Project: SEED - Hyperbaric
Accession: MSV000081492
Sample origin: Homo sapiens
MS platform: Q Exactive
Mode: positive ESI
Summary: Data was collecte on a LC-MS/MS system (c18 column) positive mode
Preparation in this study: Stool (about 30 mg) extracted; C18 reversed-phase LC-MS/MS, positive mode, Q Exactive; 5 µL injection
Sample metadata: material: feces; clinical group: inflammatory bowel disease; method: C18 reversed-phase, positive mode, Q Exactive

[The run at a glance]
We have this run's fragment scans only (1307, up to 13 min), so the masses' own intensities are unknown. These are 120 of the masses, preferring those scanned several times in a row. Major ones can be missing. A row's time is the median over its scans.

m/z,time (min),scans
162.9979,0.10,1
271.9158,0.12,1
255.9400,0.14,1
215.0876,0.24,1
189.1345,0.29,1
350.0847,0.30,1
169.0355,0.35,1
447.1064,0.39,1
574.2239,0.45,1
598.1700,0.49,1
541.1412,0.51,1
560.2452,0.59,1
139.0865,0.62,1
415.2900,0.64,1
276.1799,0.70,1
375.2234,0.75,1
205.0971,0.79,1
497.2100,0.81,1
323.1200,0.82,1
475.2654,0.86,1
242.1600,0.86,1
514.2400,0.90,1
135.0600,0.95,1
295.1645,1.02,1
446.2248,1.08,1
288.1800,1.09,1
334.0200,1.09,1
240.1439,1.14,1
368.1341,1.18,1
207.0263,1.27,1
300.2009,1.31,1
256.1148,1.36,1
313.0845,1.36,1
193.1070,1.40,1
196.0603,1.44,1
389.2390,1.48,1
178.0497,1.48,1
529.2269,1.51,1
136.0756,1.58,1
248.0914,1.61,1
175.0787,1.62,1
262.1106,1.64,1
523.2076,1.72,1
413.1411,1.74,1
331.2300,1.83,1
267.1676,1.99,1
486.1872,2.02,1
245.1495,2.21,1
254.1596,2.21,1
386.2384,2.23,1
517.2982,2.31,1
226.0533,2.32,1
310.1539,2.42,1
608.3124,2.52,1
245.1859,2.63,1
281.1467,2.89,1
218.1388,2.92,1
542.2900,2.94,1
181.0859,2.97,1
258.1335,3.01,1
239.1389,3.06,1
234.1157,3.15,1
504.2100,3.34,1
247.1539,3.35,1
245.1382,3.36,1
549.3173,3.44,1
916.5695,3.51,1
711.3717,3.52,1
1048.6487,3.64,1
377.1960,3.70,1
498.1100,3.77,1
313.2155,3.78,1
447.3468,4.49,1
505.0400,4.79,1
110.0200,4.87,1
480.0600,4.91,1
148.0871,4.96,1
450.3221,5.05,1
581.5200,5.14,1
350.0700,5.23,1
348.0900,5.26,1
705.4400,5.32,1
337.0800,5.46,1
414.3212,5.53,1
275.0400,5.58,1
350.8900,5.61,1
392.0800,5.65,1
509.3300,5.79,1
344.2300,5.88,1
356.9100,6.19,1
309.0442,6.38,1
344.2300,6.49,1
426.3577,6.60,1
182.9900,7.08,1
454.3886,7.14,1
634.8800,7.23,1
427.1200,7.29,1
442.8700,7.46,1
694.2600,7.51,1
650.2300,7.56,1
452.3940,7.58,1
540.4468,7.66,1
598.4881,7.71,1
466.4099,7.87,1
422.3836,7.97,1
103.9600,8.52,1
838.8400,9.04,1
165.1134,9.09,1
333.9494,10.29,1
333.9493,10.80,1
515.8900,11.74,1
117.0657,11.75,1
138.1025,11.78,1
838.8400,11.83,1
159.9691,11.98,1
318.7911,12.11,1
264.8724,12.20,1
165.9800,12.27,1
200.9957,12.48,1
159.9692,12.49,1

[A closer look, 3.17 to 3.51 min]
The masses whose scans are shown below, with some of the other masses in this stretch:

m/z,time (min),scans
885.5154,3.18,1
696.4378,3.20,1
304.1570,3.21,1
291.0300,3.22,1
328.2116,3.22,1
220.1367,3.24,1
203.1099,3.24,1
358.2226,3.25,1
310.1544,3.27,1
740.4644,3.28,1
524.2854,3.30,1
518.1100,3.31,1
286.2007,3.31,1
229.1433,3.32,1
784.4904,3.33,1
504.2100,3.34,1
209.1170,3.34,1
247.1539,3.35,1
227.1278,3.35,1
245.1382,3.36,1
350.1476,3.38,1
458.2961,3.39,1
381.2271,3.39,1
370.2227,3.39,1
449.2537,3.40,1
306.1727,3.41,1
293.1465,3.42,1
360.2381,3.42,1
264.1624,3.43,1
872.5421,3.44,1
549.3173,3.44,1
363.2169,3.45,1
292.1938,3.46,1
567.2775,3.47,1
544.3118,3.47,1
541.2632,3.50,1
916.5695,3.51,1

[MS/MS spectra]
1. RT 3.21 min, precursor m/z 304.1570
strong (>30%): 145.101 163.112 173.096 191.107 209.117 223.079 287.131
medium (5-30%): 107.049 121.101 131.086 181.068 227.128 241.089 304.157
Level 4: C14H26NO4S+.
Fragment ions:
304.157 precursor
287.131 C14H23O4S+
241.089 C12H17O3S+
227.128 C12H19O4+
223.079 C12H15O2S+
209.117 C12H17O3+
191.107 C12H15O2+
173.096 C12H13O+
163.112 C11H15O+
145.101 C11H13+
131.086 C10H11+
121.101 C9H13+
107.049 C7H7O+

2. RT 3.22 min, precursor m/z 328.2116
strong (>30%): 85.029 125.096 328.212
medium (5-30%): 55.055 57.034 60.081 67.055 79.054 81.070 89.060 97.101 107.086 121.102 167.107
Fragments are those of a acylcarnitine. Mass fits CAR 10:2;O, C17H29NO5, as [M+H]+. Only the carbons, unsaturation and extra oxygens of the chain are known.
Fragment ions:
328.212 precursor
167.107 C10H15O2+
125.096 C8H13O+
121.102 C9H13+
107.086 C8H11+
97.101 C7H13+
85.029 C4H5O2+
81.070 C6H9+
79.054 C6H7+
67.055 C5H7+
60.081 C3H10N+
57.034 C3H5O+
55.055 C4H7+

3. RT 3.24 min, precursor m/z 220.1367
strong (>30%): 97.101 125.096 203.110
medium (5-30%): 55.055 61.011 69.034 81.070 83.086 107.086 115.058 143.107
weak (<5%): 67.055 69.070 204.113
The ion is C10H22NO2S+. Estimated probability 0.96.
Fragment ions:
203.110 C10H19O2S+
143.107 C8H15O2+
125.096 C8H13O+
115.058 C6H11S+
107.086 C8H11+
97.101 C7H13+
83.086 C6H11+
81.070 C6H9+
69.034 C4H5O+
67.055 C5H7+
61.011 C2H5S+
55.055 C4H7+

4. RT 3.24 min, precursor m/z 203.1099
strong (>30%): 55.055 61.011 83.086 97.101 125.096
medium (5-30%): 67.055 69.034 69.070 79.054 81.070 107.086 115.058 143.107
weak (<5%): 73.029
The ion is C10H19O2S+. Estimated probability 0.98.
Fragment ions:
143.107 C8H15O2+
125.096 C8H13O+
115.058 C6H11S+
107.086 C8H11+
97.101 C7H13+
83.086 C6H11+
81.070 C6H9+
79.054 C6H7+
73.029 C3H5O2+
69.070 C5H9+
69.034 C4H5O+
67.055 C5H7+
61.011 C2H5S+
55.055 C4H7+

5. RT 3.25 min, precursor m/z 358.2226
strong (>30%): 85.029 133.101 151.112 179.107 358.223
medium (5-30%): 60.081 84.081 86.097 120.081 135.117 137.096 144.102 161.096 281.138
Fragments are those of a acylcarnitine. Mass fits CAR 11:2;O2, C18H31NO6, as [M+H]+.
Fragment ions:
358.223 precursor
281.138 C15H21O5+
179.107 C11H15O2+
161.096 C11H13O+
151.112 C10H15O+
144.102 C7H14NO2+
137.096 C9H13O+
135.117 C10H15+
133.101 C10H13+
120.081 C8H10N+
86.097 C5H12N+
85.029 C4H5O2+
84.081 C5H10N+
60.081 C3H10N+

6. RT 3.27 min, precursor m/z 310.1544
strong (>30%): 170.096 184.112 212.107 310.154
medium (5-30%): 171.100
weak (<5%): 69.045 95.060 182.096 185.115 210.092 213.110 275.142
Likely formula C18H19N3O2 ([M+H]+, ion C18H20N3O2+). Estimated probability 0.97. Likely class: Indoles and derivatives.
Ranked candidates for C18H19N3O2 [M+H]+:
Cn1c2c(c3ccccc31)C(=O)C(Cn1ccnc1CO)CC2 (in silico) 15%
Cc1n(CC2CCc3c(c4ccccc4n3C)C2=O)cc[n+]1[O-] 10%
CC1=NC=C[N+]1([O-])CC1CCc2c(c3ccccc3n2C)C1=O 6%
not listed 69%
Fragment ions:
310.154 precursor
212.107 C14H14NO+
210.092 C14H12NO+
184.112 C13H14N+
170.096 C12H12N+
95.060 C5H7N2+

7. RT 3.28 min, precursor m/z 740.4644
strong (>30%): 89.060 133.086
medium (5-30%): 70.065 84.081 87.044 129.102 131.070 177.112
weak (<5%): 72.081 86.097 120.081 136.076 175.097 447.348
Likely HO-PEG16-OH, OCCOCCOCCOCCOCCOCCOCCOCCOCCOCCOCCOCCOCCOCCOCCOCCO (C32H66O17, [M+NH4]+). Estimated probability 0.82. Likely class: Organooxygen compounds.
Ranked candidates for C32H66O17 [M+NH4]+:
HO-PEG16-OH, OCCOCCOCCOCCOCCOCCOCCOCCOCCOCCOCCOCCOCCOCCOCCOCCO 82%
not listed 18%
Fragment ions:
177.112 C8H17O4+ (*CCOCCOCCOCCO)
133.086 C6H13O3+ (*CCOCCOCCO)
131.070 C6H11O3+
89.060 C4H9O2+ (*CCOCCO)
87.044 C4H7O2+

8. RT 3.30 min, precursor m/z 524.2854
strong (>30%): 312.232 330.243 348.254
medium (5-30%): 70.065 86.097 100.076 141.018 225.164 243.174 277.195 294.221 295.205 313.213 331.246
Best ion formula, uncertain: C27H42NO9+. Estimated probability 0.70.
Fragment ions:
348.254 C21H34NO3+
330.243 C21H32NO2+
312.232 C21H30NO+
295.205 C21H27O+
294.221 C21H28N+
277.195 C21H25+
243.174 C17H23O+
225.164 C17H21+
141.018 C6H5O4+
100.076 C5H10NO+
86.097 C5H12N+
70.065 C4H8N+

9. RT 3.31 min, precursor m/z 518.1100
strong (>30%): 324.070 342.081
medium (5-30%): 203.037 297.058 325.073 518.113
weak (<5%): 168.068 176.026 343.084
Tentatively 1-hydroxymidazolam beta-glucuronide, O=C(O)C1OC(OCc2ncc3n2-c2ccc(Cl)cc2C(c2ccccc2F)=NC3)C(O)C(O)C1O or a related isomer (C24H21ClFN3O7, [M+H]+). Estimated probability 0.62. Likely class: Benzodiazepines.
Fragment ions:
518.113 precursor
342.081 C18H14ClFN3O+
324.070 C18H12ClFN3+
297.058 C17H11ClFN2+
203.037 C11H8ClN2+

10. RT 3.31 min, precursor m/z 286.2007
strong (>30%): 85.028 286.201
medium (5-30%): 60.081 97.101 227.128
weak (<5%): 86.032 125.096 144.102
The ion is C15H28NO4+. Estimated probability 1.00. Likely class: Fatty Acyls.
Fragment ions:
286.201 precursor
227.128 C12H19O4+
97.101 C7H13+
85.028 C4H5O2+
60.081 C3H10N+

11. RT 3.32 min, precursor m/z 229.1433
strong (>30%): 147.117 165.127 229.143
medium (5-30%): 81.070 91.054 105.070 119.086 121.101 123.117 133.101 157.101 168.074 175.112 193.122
C12H20O4, [M+H]+: FA 12:2;O2 or an isomer (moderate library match).
Fragment ions:
229.143 precursor
193.122 C12H17O2+
175.112 C12H15O+
165.127 C11H17O+
157.101 C12H13+
147.117 C11H15+
133.101 C10H13+
123.117 C9H15+
121.101 C9H13+
119.086 C9H11+
105.070 C8H9+
91.054 C7H7+
81.070 C6H9+

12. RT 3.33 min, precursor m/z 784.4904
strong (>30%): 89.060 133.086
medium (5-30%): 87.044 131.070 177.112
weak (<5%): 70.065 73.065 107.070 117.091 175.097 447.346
Likely HO-PEG17-OH, OCCOCCOCCOCCOCCOCCOCCOCCOCCOCCOCCOCCOCCOCCOCCOCCOCCO (C34H70O18, [M+NH4]+). Estimated probability 0.87.
Ranked candidates for C34H70O18 [M+NH4]+:
HO-PEG17-OH, OCCOCCOCCOCCOCCOCCOCCOCCOCCOCCOCCOCCOCCOCCOCCOCCOCCO 87%
not listed 13%
Fragment ions:
177.112 C8H17O4+ (*CCOCCOCCOCCO)
133.086 C6H13O3+ (*CCOCCOCCO)
131.070 C6H11O3+
89.060 C4H9O2+ (*CCOCCO)
87.044 C4H7O2+

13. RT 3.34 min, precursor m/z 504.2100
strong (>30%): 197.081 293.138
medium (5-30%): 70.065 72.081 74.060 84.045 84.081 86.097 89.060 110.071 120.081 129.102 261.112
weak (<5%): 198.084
Fragments with one fitting formula: 129.102 C6H13N2O+, 120.081 C8H10N+, 110.071 C5H8N3+, 89.060 C4H9O2+, 86.097 C5H12N+, 84.081 C5H10N+, 84.045 C4H6NO+, 74.060 C3H8NO+, 72.081 C4H10N+, 70.065 C4H8N+. Commonly read as 86.097 (leucine or isoleucine immonium), though other structures fit. No confident formula. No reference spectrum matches.

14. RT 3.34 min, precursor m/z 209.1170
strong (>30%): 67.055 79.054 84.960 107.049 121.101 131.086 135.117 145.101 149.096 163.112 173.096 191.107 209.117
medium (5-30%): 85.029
The ion is C12H17O3+. Estimated probability 1.00.
Fragment ions:
209.117 precursor
191.107 C12H15O2+
173.096 C12H13O+
163.112 C11H15O+
149.096 C10H13O+
145.101 C11H13+
135.117 C10H15+
131.086 C10H11+
121.101 C9H13+
107.049 C7H7O+
85.029 C4H5O2+
79.054 C6H7+
67.055 C5H7+

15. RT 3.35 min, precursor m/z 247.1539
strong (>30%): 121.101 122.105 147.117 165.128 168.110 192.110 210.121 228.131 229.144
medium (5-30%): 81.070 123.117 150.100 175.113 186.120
Likely formula C12H22O5 ([M+H]+, ion C12H23O5+). Estimated probability 0.97.
Fragment ions:
229.144 C12H21O4+
175.113 C12H15O+
165.128 C11H17O+
147.117 C11H15+
123.117 C9H15+
121.101 C9H13+
81.070 C6H9+

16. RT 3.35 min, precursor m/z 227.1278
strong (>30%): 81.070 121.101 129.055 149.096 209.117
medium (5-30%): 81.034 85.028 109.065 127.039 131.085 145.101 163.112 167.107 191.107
The ion is C12H19O4+. Estimated probability 1.00.
Fragment ions:
209.117 C12H17O3+
191.107 C12H15O2+
167.107 C10H15O2+
163.112 C11H15O+
149.096 C10H13O+
145.101 C11H13+
131.085 C10H11+
129.055 C6H9O3+
127.039 C6H7O3+
121.101 C9H13+
109.065 C7H9O+
85.028 C4H5O2+
81.070 C6H9+
81.034 C5H5O+

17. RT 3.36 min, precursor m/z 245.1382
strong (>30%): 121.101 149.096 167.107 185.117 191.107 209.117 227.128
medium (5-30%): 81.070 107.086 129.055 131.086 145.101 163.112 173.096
The ion is C12H21O5+. Estimated probability 1.00.
Fragment ions:
227.128 C12H19O4+
209.117 C12H17O3+
191.107 C12H15O2+
185.117 C10H17O3+
173.096 C12H13O+
167.107 C10H15O2+
163.112 C11H15O+
149.096 C10H13O+
145.101 C11H13+
131.086 C10H11+
129.055 C6H9O3+
121.101 C9H13+
107.086 C8H11+
81.070 C6H9+

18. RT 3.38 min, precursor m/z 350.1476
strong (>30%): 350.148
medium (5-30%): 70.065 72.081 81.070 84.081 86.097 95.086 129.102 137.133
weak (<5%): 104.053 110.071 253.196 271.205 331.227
Fragments with one fitting formula: 137.133 C10H17+, 129.102 C6H13N2O+, 110.071 C5H8N3+, 95.086 C7H11+, 86.097 C5H12N+, 84.081 C5H10N+, 81.070 C6H9+, 72.081 C4H10N+, 70.065 C4H8N+. Commonly read as 110.071 (histidine immonium), 86.097 (leucine or isoleucine immonium), 84.081 (lysine or pipecolate immonium), though other structures fit. Candidate ion formulas, none certain: C13H25N3O6P+ 0.13. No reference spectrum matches.

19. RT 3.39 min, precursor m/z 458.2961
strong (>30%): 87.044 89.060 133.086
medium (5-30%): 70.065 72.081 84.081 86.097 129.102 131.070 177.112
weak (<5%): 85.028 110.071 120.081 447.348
Likely formula C20H40O10 ([M+NH4]+, ion C20H44NO10+). Estimated probability 0.89. Likely class: Organooxygen compounds.
Ranked candidates:
1,4,7,10,13,16,19,22,25,28-decaoxacyclotriacontane, C1COCCOCCOCCOCCOCCOCCOCCOCCOCCO1 as [M+NH4]+ 15%
NCCOCCOCCOCCOCCOCCOCCOCCOCCOCCO as [M+H]+ 11%
C=COCCOCCOCCOCCOCCOCCOCCOCCOCCO as [M+NH4]+ (in silico) 8%
not listed 66%
Fragment ions:
177.112 C8H17O4+
133.086 C6H13O3+
131.070 C6H11O3+
89.060 C4H9O2+
87.044 C4H7O2+

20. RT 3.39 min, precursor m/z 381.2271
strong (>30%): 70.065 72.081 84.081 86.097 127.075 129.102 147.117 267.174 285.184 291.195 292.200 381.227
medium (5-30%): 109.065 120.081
Fragments with one fitting formula: 147.117 C11H15+, 129.102 C6H13N2O+, 127.075 C7H11O2+, 120.081 C8H10N+, 86.097 C5H12N+, 84.081 C5H10N+, 72.081 C4H10N+, 70.065 C4H8N+. Commonly read as 120.081 (phenylalanine immonium), 86.097 (leucine or isoleucine immonium), 84.081 (lysine or pipecolate immonium), though other structures fit. No confident formula. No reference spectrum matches.

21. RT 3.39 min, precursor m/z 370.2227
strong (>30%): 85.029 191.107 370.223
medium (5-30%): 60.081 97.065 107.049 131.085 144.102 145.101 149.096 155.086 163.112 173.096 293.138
CAR 12:3;O2, C19H31NO6, [M+H]+; acylcarnitine by its class-specific fragments.
Fragment ions:
370.223 precursor
293.138 C16H21O5+
191.107 C12H15O2+
173.096 C12H13O+
163.112 C11H15O+
155.086 C12H11+
149.096 C10H13O+
145.101 C11H13+
144.102 C7H14NO2+
131.085 C10H11+
107.049 C7H7O+
97.065 C6H9O+
85.029 C4H5O2+
60.081 C3H10N+

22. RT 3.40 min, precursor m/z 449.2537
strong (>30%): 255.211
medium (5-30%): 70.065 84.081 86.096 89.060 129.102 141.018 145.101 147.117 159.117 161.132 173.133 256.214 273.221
Fragments with one fitting formula: 173.133 C13H17+, 161.132 C12H17+, 159.117 C12H15+, 147.117 C11H15+, 145.101 C11H13+, 129.102 C6H13N2O+, 89.060 C4H9O2+, 86.096 C5H12N+, 84.081 C5H10N+, 70.065 C4H8N+. No confident formula. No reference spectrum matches.

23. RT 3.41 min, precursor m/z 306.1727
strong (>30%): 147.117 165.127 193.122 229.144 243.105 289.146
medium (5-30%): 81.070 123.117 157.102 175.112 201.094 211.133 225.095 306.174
The ion is best explained as C14H28NO4S+.
Fragment ions:
306.174 precursor
289.146 C14H25O4S+
243.105 C12H19O3S+
229.144 C12H21O4+
225.095 C12H17O2S+
211.133 C12H19O3+
201.094 C10H17O2S+
193.122 C12H17O2+
175.112 C12H15O+
165.127 C11H17O+
157.102 C12H13+
147.117 C11H15+
123.117 C9H15+
81.070 C6H9+

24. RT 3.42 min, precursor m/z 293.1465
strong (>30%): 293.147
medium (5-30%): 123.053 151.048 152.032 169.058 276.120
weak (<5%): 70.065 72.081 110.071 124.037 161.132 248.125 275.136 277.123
Tentatively the lipid FA 8:1 amide of glutamine (C13H22N2O4, [M+Na]+). Estimated probability 0.57.
Fragment ions:
293.147 precursor
276.120 C13H19NNaO4+
275.136 C13H20N2NaO3+
248.125 C12H19NNaO3+
169.058 C5H10N2NaO3+
161.132 C12H17+
152.032 C5H7NNaO3+
151.048 C5H8N2NaO2+
124.037 C4H7NNaO2+
123.053 C4H8N2NaO+
72.081 C4H10N+
70.065 C4H8N+

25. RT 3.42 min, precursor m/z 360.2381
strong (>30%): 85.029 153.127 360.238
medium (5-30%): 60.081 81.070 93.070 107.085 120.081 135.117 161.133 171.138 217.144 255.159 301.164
[M+H]+ of CAR 11:1;O2, C18H33NO6 (rule-based lipid annotation). Only the carbons, unsaturation and extra oxygens of the chain are known.
Fragment ions:
360.238 precursor
301.164 C15H25O6+
255.159 C14H23O4+
217.144 C11H21O4+
171.138 C10H19O2+
161.133 C12H17+
153.127 C10H17O+
135.117 C10H15+
120.081 C8H10N+
107.085 C8H11+
93.070 C7H9+
85.029 C4H5O2+
81.070 C6H9+
60.081 C3H10N+

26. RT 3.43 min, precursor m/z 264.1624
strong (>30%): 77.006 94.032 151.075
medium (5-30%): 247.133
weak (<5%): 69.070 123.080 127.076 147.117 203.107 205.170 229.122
Candidate ion formulas, none certain: C12H26NO3S+ 0.61. The first would be C12H25NO3S as [M+H]+. If C12H26NO3S+: fragment formulas: 94.032 C2H8NOS+, 77.006 C2H5OS+. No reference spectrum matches.

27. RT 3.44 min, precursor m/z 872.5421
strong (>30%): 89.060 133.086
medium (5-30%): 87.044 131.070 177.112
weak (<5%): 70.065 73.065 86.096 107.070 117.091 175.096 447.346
Likely OCCOCCOCCOCCOCCOCCOCCOCCOCCOCCOCCOCCOCCOCCOCCOCCOCCOCCOCCO (C38H78O20, [M+NH4]+). Estimated probability 0.73.
Ranked candidates for C38H78O20 [M+NH4]+:
OCCOCCOCCOCCOCCOCCOCCOCCOCCOCCOCCOCCOCCOCCOCCOCCOCCOCCOCCO 73%
not listed 27%
Fragment ions:
177.112 C8H17O4+ (*CCOCCOCCOCCO)
133.086 C6H13O3+ (*CCOCCOCCO)
131.070 C6H11O3+
89.060 C4H9O2+ (*CCOCCO)
87.044 C4H7O2+

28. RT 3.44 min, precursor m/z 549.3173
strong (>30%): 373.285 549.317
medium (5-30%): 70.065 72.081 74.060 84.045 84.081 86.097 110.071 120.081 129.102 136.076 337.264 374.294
Mass differences fit C6H8O6 to 373.285. Candidate ion formulas, none certain: C29H45N2O8+ 0.64. If C29H45N2O8+: peaks explained: 373.285 C23H37N2O2+, 337.264 C23H33N2+, 136.076 C8H10NO+, 129.102 C6H13N2O+, 120.081 C8H10N+, 86.097 C5H12N+, 84.081 C5H10N+, 84.045 C4H6NO+, 74.060 C3H8NO+, 72.081 C4H10N+, 70.065 C4H8N+. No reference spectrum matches.

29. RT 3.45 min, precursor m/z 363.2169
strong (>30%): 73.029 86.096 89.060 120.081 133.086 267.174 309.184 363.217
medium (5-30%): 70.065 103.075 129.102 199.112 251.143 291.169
Fragments with one fitting formula: 133.086 C6H13O3+, 129.102 C6H13N2O+, 120.081 C8H10N+, 89.060 C4H9O2+, 86.096 C5H12N+, 73.029 C3H5O2+, 70.065 C4H8N+. Commonly read as 133.086 (polyethylene glycol unit), 120.081 (phenylalanine immonium), 89.060 (polyethylene glycol unit), though other structures fit. No confident formula. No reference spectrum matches.

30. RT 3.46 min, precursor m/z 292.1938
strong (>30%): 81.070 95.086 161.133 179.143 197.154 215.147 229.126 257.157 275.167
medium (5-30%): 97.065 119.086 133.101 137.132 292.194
Mass differences fit NH3 to 275.167, H2O + NH3 to 257.157. Candidate ion formulas, none certain: C14H30NO3S+ 0.86. If C14H30NO3S+: fragment formulas: 275.167 C14H27O3S+, 257.157 C14H25O2S+, 229.126 C12H21O2S+, 215.147 C12H23OS+, 197.154 C12H21O2+, 179.143 C12H19O+, 161.133 C12H17+, 137.132 C10H17+, 133.101 C10H13+, 119.086 C9H11+, 97.065 C6H9O+, 95.086 C7H11+, 81.070 C6H9+. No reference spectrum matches.

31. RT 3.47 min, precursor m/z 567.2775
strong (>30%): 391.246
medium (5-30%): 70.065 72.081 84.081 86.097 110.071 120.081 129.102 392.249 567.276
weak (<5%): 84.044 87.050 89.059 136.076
Best ion formula, uncertain: C28H40N4NaO7+. Another ion of the same compound would help confirm this. Estimated probability 0.55.
Fragment ions:
567.276 precursor
129.102 C6H13N2O+
120.081 C8H10N+
110.071 C5H8N3+
86.097 C5H12N+
84.081 C5H10N+
84.044 C4H6NO+
72.081 C4H10N+
70.065 C4H8N+

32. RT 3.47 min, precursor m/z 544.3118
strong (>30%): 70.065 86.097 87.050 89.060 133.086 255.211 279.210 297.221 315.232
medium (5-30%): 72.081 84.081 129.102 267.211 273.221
Best ion formula, uncertain: C27H46NO10+. Another ion of the same compound would help confirm this. Estimated probability 0.63.
Fragment ions:
315.232 C21H31O2+
297.221 C21H29O+
279.210 C21H27+
273.221 C19H29O+
267.211 C20H27+
255.211 C19H27+
133.086 C6H13O3+
89.060 C4H9O2+

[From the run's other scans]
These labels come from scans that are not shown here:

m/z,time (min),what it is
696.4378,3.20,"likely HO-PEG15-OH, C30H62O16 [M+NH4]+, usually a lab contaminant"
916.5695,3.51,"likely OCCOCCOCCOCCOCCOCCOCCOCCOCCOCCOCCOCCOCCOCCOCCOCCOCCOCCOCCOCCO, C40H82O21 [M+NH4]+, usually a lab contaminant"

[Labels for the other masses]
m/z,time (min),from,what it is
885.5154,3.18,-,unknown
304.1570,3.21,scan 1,C14H26NO4S+
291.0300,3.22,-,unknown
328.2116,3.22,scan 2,"CAR 10:2;O, C17H29NO5 [M+H]+"
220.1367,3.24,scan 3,C10H22NO2S+
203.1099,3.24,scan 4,C10H19O2S+
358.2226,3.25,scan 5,"CAR 11:2;O2, C18H31NO6 [M+H]+"
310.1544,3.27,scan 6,probably C18H19N3O2 [M+H]+
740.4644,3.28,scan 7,"likely HO-PEG16-OH, C32H66O17 [M+NH4]+, usually a lab contaminant"
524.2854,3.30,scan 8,tentatively C27H42NO9+
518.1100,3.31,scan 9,"tentatively 1-hydroxymidazolam beta-glucuronide or an isomer, C24H21ClFN3O7 [M+H]+"
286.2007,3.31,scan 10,C15H28NO4+
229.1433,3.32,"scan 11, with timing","tentatively FA 12:2;O2 or an isomer, C12H20O4 [M+H]+, though it may just be [M+H-H2O]+ of the molecule that gives 247.1539 (C12H22O5)"
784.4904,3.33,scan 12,"likely HO-PEG17-OH, C34H70O18 [M+NH4]+, usually a lab contaminant"
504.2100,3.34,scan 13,unknown
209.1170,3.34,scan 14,C12H17O3+
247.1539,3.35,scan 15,probably C12H22O5 [M+H]+
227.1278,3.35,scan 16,C12H19O4+
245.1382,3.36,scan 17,C12H21O5+
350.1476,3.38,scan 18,unknown
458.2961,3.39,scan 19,probably C20H40O10 [M+NH4]+
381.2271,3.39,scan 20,unknown
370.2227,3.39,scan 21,"CAR 12:3;O2, C19H31NO6 [M+H]+"
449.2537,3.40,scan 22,unknown
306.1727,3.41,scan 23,C14H28NO4S+
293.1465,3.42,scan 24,"tentatively FA 8:1 amide of glutamine, C13H22N2O4 [M+Na]+"
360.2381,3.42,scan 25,"CAR 11:1;O2, C18H33NO6 [M+H]+"
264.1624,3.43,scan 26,unknown
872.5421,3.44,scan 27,"likely OCCOCCOCCOCCOCCOCCOCCOCCOCCOCCOCCOCCOCCOCCOCCOCCOCCOCCOCCO, C38H78O20 [M+NH4]+, usually a lab contaminant"
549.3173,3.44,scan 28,unknown
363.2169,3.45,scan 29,unknown
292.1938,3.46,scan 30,unknown
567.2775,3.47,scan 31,tentatively C28H40N4NaO7+
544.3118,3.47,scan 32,tentatively C27H46NO10+
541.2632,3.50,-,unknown